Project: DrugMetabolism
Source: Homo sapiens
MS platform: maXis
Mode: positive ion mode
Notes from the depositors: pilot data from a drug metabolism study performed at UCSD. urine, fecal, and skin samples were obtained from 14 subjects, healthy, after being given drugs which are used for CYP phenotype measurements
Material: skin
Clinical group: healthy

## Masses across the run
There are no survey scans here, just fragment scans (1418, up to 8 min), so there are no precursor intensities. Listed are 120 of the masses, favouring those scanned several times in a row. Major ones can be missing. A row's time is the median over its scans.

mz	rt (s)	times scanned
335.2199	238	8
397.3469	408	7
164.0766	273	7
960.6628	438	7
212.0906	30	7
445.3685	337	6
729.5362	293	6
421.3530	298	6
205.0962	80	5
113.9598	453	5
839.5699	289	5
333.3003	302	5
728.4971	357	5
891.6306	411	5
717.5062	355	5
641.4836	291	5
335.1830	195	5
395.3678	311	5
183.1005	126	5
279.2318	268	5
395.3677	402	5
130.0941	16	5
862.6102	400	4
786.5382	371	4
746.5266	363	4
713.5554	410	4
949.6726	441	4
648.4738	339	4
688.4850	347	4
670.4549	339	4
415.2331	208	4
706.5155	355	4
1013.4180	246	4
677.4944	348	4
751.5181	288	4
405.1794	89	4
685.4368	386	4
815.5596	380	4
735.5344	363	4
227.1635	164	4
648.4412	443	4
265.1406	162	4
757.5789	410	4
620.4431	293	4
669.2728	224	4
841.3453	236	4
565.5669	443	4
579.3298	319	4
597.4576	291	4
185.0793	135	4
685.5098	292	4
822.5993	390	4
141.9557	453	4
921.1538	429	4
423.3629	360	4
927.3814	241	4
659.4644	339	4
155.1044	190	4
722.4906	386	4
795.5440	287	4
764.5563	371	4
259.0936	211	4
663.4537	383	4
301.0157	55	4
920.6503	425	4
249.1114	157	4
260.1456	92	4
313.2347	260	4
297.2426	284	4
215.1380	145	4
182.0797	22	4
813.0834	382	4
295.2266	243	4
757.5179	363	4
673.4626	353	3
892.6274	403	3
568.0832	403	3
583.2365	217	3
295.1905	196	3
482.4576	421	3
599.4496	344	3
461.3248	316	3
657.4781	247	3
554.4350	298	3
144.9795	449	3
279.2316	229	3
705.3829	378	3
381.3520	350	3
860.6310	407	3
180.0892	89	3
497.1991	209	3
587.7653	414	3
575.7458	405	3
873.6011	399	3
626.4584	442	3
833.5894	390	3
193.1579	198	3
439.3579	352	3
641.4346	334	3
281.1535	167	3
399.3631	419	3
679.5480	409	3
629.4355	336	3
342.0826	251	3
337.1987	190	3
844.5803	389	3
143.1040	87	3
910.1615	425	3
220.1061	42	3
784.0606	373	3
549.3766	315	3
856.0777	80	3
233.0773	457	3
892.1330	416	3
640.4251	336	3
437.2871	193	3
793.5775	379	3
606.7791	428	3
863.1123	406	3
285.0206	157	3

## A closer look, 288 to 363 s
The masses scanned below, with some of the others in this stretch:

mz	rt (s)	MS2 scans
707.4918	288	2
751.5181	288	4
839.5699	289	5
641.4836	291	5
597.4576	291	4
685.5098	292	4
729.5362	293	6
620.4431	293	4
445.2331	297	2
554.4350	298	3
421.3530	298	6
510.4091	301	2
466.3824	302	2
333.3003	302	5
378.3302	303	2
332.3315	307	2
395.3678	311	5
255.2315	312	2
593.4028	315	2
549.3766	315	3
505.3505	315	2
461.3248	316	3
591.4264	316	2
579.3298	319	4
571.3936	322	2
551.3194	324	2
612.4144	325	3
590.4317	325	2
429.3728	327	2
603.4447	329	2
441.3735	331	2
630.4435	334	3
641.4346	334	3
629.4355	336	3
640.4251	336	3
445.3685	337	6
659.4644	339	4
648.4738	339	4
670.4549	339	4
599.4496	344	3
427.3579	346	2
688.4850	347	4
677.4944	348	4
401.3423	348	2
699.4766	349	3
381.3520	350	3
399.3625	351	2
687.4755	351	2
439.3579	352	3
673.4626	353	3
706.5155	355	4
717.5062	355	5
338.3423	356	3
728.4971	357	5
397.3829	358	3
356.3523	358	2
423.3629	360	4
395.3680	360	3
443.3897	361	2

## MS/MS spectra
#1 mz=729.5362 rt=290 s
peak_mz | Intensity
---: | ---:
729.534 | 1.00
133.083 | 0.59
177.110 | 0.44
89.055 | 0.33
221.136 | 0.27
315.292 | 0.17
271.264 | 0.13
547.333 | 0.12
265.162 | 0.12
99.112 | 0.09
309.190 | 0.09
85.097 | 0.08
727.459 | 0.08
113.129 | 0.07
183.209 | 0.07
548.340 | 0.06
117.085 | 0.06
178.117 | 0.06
Tentative composition C37H77O13+. A better scan would help confirm this.

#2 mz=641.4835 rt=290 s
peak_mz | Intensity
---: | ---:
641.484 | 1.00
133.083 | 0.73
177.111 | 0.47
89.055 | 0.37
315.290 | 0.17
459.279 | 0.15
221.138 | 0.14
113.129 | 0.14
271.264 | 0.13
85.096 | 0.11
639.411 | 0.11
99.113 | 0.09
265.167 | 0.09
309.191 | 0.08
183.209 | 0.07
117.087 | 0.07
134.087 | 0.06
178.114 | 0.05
Tentative composition C33H69O11+. A better scan would help confirm this.

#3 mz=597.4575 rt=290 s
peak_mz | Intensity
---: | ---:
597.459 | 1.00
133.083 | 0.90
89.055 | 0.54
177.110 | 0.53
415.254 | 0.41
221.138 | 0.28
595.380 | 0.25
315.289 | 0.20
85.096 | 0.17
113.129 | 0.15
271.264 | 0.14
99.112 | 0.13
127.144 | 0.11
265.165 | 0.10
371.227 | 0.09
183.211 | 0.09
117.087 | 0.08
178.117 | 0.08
Ion C31H65O10+, likely [M+H]+ of C31H64O10; structure open.

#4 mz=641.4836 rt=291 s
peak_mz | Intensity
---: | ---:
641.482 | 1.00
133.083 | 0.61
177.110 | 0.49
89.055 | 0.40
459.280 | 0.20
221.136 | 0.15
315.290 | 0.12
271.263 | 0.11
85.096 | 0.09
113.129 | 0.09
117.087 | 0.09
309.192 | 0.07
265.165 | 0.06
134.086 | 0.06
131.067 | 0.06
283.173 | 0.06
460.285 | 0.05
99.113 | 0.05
Tentative composition C33H69O11+. A better scan would help confirm this.

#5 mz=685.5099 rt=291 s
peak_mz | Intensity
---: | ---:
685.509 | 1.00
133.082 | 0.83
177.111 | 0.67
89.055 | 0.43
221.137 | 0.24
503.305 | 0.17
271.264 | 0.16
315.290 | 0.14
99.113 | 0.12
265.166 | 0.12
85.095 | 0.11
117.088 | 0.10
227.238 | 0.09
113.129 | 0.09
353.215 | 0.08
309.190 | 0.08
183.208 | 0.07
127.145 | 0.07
The ion is C35H73O12+.

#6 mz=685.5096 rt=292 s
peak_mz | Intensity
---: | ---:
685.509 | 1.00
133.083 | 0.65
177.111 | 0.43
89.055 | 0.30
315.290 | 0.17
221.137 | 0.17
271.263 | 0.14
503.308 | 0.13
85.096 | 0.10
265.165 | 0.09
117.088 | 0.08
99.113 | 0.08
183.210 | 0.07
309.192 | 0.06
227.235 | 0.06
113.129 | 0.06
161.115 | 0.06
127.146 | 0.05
The ion is C35H73O12+.

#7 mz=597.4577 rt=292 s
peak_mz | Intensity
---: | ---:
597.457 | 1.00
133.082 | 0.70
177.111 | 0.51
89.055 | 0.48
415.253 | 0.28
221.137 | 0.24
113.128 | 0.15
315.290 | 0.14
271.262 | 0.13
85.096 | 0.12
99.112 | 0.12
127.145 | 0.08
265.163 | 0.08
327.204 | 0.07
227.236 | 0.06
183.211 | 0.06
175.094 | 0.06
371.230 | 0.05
Ion C31H65O10+, likely [M+H]+ of C31H64O10; structure open.

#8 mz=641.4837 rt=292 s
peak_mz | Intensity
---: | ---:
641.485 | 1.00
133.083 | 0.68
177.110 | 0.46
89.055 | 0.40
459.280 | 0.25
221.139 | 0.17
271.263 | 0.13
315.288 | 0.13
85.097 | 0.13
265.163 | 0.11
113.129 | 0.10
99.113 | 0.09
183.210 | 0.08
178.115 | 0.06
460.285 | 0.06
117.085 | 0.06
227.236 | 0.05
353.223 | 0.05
Tentative composition C33H69O11+. A better scan would help confirm this.

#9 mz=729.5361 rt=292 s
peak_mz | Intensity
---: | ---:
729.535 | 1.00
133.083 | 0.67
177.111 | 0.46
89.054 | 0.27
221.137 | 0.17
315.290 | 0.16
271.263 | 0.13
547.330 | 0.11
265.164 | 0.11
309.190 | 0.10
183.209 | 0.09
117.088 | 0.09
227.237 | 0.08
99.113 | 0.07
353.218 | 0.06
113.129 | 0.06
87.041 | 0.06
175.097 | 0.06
The ion is C37H77O13+.
Peaks: 175.097 = C8H15O4+ | 177.111 = C8H17O4+ | 183.209 = C13H27+ | 221.137 = C10H21O5+ | 227.237 = C15H31O+ | 265.164 = C12H25O6+ | 271.263 = C17H35O2+ | 309.190 = C14H29O7+ | 315.290 = C19H39O3+ | 353.218 = C16H33O8+ | 547.330 = C24H51O13+ (loss of C13H26) | 729.535 = C37H77O13+ (precursor)

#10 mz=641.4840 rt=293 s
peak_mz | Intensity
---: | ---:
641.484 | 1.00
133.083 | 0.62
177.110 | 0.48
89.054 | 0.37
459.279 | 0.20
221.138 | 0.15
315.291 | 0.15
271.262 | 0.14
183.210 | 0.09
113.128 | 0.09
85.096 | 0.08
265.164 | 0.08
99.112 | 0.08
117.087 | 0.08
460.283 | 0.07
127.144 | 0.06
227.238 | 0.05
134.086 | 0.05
The ion is C33H69O11+.

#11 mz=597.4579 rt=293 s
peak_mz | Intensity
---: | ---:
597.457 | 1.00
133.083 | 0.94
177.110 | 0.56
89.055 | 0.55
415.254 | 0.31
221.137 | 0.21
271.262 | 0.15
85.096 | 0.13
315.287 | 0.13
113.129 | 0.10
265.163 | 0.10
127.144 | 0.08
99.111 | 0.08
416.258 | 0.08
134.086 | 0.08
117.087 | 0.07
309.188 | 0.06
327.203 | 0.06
Ion C31H65O10+, likely [M+H]+ of C31H64O10; structure open.

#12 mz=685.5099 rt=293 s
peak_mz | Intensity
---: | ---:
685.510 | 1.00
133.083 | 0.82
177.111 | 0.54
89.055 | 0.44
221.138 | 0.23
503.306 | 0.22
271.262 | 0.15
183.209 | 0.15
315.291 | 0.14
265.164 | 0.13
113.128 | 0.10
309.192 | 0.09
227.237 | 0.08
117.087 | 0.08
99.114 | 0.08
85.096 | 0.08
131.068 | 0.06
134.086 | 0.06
The ion is C35H73O12+.
Peaks: 177.111 = C8H17O4+ | 183.209 = C13H27+ | 221.138 = C10H21O5+ | 227.237 = C15H31O+ | 265.164 = C12H25O6+ | 271.262 = C17H35O2+ | 309.192 = C14H29O7+ | 315.291 = C19H39O3+ | 503.306 = C22H47O12+ (loss of C13H26) | 685.510 = C35H73O12+ (precursor)

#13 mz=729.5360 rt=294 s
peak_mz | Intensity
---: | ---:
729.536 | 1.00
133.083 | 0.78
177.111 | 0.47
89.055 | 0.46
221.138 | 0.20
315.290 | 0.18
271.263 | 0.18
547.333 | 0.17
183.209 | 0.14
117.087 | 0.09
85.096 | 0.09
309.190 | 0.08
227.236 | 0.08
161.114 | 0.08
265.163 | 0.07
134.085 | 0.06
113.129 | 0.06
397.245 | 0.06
The ion is C37H77O13+.

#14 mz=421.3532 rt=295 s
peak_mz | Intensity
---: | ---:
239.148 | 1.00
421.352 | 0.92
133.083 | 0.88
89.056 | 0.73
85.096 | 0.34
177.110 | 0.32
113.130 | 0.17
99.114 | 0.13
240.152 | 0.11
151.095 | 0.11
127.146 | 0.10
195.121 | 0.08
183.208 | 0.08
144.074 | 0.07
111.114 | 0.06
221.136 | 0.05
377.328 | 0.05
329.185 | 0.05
The ion is C23H49O6+. A better scan would help confirm this. Some main peaks are unassigned, so the spectrum may be mixed.

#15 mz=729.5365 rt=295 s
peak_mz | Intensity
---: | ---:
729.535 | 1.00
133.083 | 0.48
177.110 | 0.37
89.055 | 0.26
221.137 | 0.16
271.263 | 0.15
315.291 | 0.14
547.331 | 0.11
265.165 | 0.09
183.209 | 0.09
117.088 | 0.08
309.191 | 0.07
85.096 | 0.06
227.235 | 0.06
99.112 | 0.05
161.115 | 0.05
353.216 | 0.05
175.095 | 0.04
The ion is C37H77O13+. Likely class: Organooxygen compounds.
Peaks: 161.115 = C8H17O3+ | 175.095 = C8H15O4+ | 177.110 = C8H17O4+ | 183.209 = C13H27+ | 221.137 = C10H21O5+ | 227.235 = C15H31O+ | 265.165 = C12H25O6+ | 271.263 = C17H35O2+ | 309.191 = C14H29O7+ | 315.291 = C19H39O3+ | 353.216 = C16H33O8+ | 547.331 = C24H51O13+ (loss of C13H26) | 729.535 = C37H77O13+ (precursor)

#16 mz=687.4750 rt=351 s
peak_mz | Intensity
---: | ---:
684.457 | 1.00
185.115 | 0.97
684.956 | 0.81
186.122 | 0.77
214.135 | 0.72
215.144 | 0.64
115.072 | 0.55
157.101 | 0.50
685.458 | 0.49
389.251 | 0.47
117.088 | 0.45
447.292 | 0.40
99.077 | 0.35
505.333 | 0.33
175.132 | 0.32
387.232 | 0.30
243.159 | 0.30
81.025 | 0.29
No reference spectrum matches. No confident formula. By mass alone: 157.101 C12H13+.

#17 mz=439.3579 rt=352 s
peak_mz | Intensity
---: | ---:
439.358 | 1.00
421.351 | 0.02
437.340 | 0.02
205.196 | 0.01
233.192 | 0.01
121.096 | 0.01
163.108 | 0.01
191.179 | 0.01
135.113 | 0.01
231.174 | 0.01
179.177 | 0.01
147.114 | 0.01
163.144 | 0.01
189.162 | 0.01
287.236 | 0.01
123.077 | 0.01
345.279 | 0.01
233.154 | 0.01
The ion is C30H47O2+.

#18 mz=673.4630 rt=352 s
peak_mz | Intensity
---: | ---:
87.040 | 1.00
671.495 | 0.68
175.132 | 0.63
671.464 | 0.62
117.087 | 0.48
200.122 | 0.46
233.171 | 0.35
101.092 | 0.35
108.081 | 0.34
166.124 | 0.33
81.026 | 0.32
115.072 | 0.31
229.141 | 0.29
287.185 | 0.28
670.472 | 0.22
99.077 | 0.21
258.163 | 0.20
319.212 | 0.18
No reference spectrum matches. No confident formula. By mass alone: 166.124 C10H16NO+, 108.081 C7H10N+.

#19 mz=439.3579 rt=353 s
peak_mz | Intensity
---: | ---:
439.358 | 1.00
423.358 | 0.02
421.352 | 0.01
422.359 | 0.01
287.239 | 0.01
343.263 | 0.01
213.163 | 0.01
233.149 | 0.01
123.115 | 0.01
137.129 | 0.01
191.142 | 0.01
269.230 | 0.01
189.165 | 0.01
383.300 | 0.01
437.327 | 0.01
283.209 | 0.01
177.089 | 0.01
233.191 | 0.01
Tentative composition C30H47O2+.

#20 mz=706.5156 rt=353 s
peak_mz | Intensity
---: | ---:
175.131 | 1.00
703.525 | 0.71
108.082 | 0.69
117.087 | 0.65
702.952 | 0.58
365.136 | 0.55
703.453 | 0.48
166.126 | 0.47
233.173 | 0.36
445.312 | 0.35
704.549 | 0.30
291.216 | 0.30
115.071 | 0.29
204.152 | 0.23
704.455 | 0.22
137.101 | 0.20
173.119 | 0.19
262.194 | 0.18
Tentative composition C41H73NO6P+. This ion alone may not settle the call.

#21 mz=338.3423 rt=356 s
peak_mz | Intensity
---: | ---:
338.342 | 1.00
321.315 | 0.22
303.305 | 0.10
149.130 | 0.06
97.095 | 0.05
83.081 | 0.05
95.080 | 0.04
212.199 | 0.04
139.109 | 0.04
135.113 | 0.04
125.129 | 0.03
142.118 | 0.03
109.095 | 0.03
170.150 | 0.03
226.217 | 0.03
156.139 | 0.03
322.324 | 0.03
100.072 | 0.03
Ion C22H44NO+, likely [M+H]+ of C22H43NO; structure open. A better scan would help confirm this.
Peaks: 149.130 = C11H17+ | 156.139 = C9H18NO+ (loss of C13H26) | 212.199 = C13H26NO+ (loss of C9H18) | 226.217 = C14H28NO+ (loss of C8H16) | 303.305 = C22H39+ (loss of H2O + NH3) | 321.315 = C22H41O+ (loss of NH3) | 338.342 = C22H44NO+ (precursor)

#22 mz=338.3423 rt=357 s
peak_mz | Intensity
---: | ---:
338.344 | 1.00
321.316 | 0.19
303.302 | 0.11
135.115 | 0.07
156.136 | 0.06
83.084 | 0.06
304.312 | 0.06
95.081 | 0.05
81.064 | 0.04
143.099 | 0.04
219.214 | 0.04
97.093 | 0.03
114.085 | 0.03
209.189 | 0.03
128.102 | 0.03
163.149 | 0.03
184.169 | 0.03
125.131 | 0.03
Likely the lipid FA 22:1 amide (C22H43NO, [M+H]+).

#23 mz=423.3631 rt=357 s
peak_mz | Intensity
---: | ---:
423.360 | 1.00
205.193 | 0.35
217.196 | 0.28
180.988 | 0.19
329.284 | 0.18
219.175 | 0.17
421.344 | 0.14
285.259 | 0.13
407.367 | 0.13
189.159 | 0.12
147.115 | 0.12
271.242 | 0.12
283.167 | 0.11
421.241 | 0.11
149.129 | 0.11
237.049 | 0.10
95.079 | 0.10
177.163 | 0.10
Tentative composition C30H47O+. A better scan would help confirm this.

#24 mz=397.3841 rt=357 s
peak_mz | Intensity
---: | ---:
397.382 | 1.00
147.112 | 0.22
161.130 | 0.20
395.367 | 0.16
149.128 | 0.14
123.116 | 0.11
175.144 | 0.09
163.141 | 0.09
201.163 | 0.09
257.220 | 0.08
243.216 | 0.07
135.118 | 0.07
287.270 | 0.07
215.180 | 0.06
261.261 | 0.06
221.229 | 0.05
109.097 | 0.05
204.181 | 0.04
Tentative composition C29H49+.

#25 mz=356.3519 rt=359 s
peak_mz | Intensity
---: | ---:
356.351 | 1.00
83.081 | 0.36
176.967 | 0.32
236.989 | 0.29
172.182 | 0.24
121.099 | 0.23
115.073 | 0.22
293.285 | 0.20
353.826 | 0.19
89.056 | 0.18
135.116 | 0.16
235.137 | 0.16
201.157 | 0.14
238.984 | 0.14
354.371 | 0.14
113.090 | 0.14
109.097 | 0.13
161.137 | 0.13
Tentative composition C22H46NO2+.

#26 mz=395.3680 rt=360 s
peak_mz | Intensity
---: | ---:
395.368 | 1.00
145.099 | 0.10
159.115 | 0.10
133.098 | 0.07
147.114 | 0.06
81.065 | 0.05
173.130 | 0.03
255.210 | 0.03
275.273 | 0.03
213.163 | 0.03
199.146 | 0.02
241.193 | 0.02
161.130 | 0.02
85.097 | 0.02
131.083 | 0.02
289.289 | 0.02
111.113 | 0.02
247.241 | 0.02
Tentative composition C29H47+.

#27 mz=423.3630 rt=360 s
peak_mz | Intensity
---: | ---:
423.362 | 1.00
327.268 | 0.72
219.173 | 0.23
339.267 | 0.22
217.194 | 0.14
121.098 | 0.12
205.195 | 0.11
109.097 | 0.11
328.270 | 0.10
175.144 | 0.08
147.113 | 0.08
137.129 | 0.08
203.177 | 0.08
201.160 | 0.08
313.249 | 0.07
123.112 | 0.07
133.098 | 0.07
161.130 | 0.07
Ion C30H47O+, likely [M+H]+ of C30H46O; structure open.
Peaks: 161.130 = C12H17+ | 203.177 = C15H23+ | 205.195 = C15H25+ | 217.194 = C16H25+ | 219.173 = C15H23O+ | 313.249 = C22H33O+ (loss of C8H14) | 327.268 = C23H35O+ (loss of C7H12) | 339.267 = C24H35O+ (loss of C6H12)

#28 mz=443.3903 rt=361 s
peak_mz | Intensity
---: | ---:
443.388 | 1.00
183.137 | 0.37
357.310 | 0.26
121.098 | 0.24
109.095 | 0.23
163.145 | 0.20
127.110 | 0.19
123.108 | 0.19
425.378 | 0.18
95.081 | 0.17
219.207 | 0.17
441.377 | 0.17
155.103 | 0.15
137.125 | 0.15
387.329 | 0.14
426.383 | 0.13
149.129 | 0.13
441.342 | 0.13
The ion is C30H51O2+. A better scan would help confirm this.

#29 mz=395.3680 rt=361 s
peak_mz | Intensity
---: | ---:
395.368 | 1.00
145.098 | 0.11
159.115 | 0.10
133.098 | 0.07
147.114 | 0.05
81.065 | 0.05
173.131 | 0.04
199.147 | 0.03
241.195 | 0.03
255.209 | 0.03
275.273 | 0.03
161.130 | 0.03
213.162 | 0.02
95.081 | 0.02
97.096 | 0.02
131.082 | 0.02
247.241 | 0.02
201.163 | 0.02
Tentative composition C29H47+.

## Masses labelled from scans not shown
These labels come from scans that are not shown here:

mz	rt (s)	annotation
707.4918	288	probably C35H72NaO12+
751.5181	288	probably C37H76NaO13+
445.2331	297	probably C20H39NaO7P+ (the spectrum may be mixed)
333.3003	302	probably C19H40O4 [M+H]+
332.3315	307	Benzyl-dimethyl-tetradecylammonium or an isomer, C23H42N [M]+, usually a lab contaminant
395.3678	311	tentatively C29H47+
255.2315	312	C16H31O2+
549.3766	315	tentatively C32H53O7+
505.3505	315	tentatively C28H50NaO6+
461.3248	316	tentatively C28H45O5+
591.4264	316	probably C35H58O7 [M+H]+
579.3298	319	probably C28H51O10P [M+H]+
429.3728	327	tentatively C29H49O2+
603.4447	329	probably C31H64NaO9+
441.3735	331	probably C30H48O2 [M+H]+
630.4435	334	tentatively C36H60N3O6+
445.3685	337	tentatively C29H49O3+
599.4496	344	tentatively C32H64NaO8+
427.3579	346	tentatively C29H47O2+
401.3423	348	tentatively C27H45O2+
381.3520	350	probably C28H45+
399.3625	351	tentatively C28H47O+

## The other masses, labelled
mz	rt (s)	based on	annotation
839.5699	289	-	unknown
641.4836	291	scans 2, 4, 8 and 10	tentatively C33H69O11+
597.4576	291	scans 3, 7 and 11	probably C31H64O10 [M+H]+
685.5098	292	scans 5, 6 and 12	probably C35H73O12+
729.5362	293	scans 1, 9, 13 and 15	tentatively C37H77O13+
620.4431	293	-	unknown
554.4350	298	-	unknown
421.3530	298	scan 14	probably C23H49O6+ (the spectrum may be mixed)
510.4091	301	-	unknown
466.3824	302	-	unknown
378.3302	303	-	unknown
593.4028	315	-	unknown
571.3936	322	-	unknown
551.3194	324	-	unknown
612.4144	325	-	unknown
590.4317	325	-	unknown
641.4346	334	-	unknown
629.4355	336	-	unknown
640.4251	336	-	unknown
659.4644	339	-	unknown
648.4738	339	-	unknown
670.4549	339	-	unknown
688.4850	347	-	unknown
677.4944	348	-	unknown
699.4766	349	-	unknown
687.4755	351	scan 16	unknown
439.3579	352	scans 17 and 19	probably C30H47O2+
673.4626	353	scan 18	unknown
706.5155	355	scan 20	tentatively C41H73NO6P+
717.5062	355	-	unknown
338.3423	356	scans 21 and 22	likely FA 22:1 amide, C22H43NO [M+H]+, usually a lab contaminant
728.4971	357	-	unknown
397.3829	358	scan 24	tentatively C29H49+
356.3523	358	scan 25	tentatively C22H46NO2+
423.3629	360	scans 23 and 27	probably C30H46O [M+H]+
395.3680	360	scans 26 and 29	tentatively C29H47+
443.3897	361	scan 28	probably C30H51O2+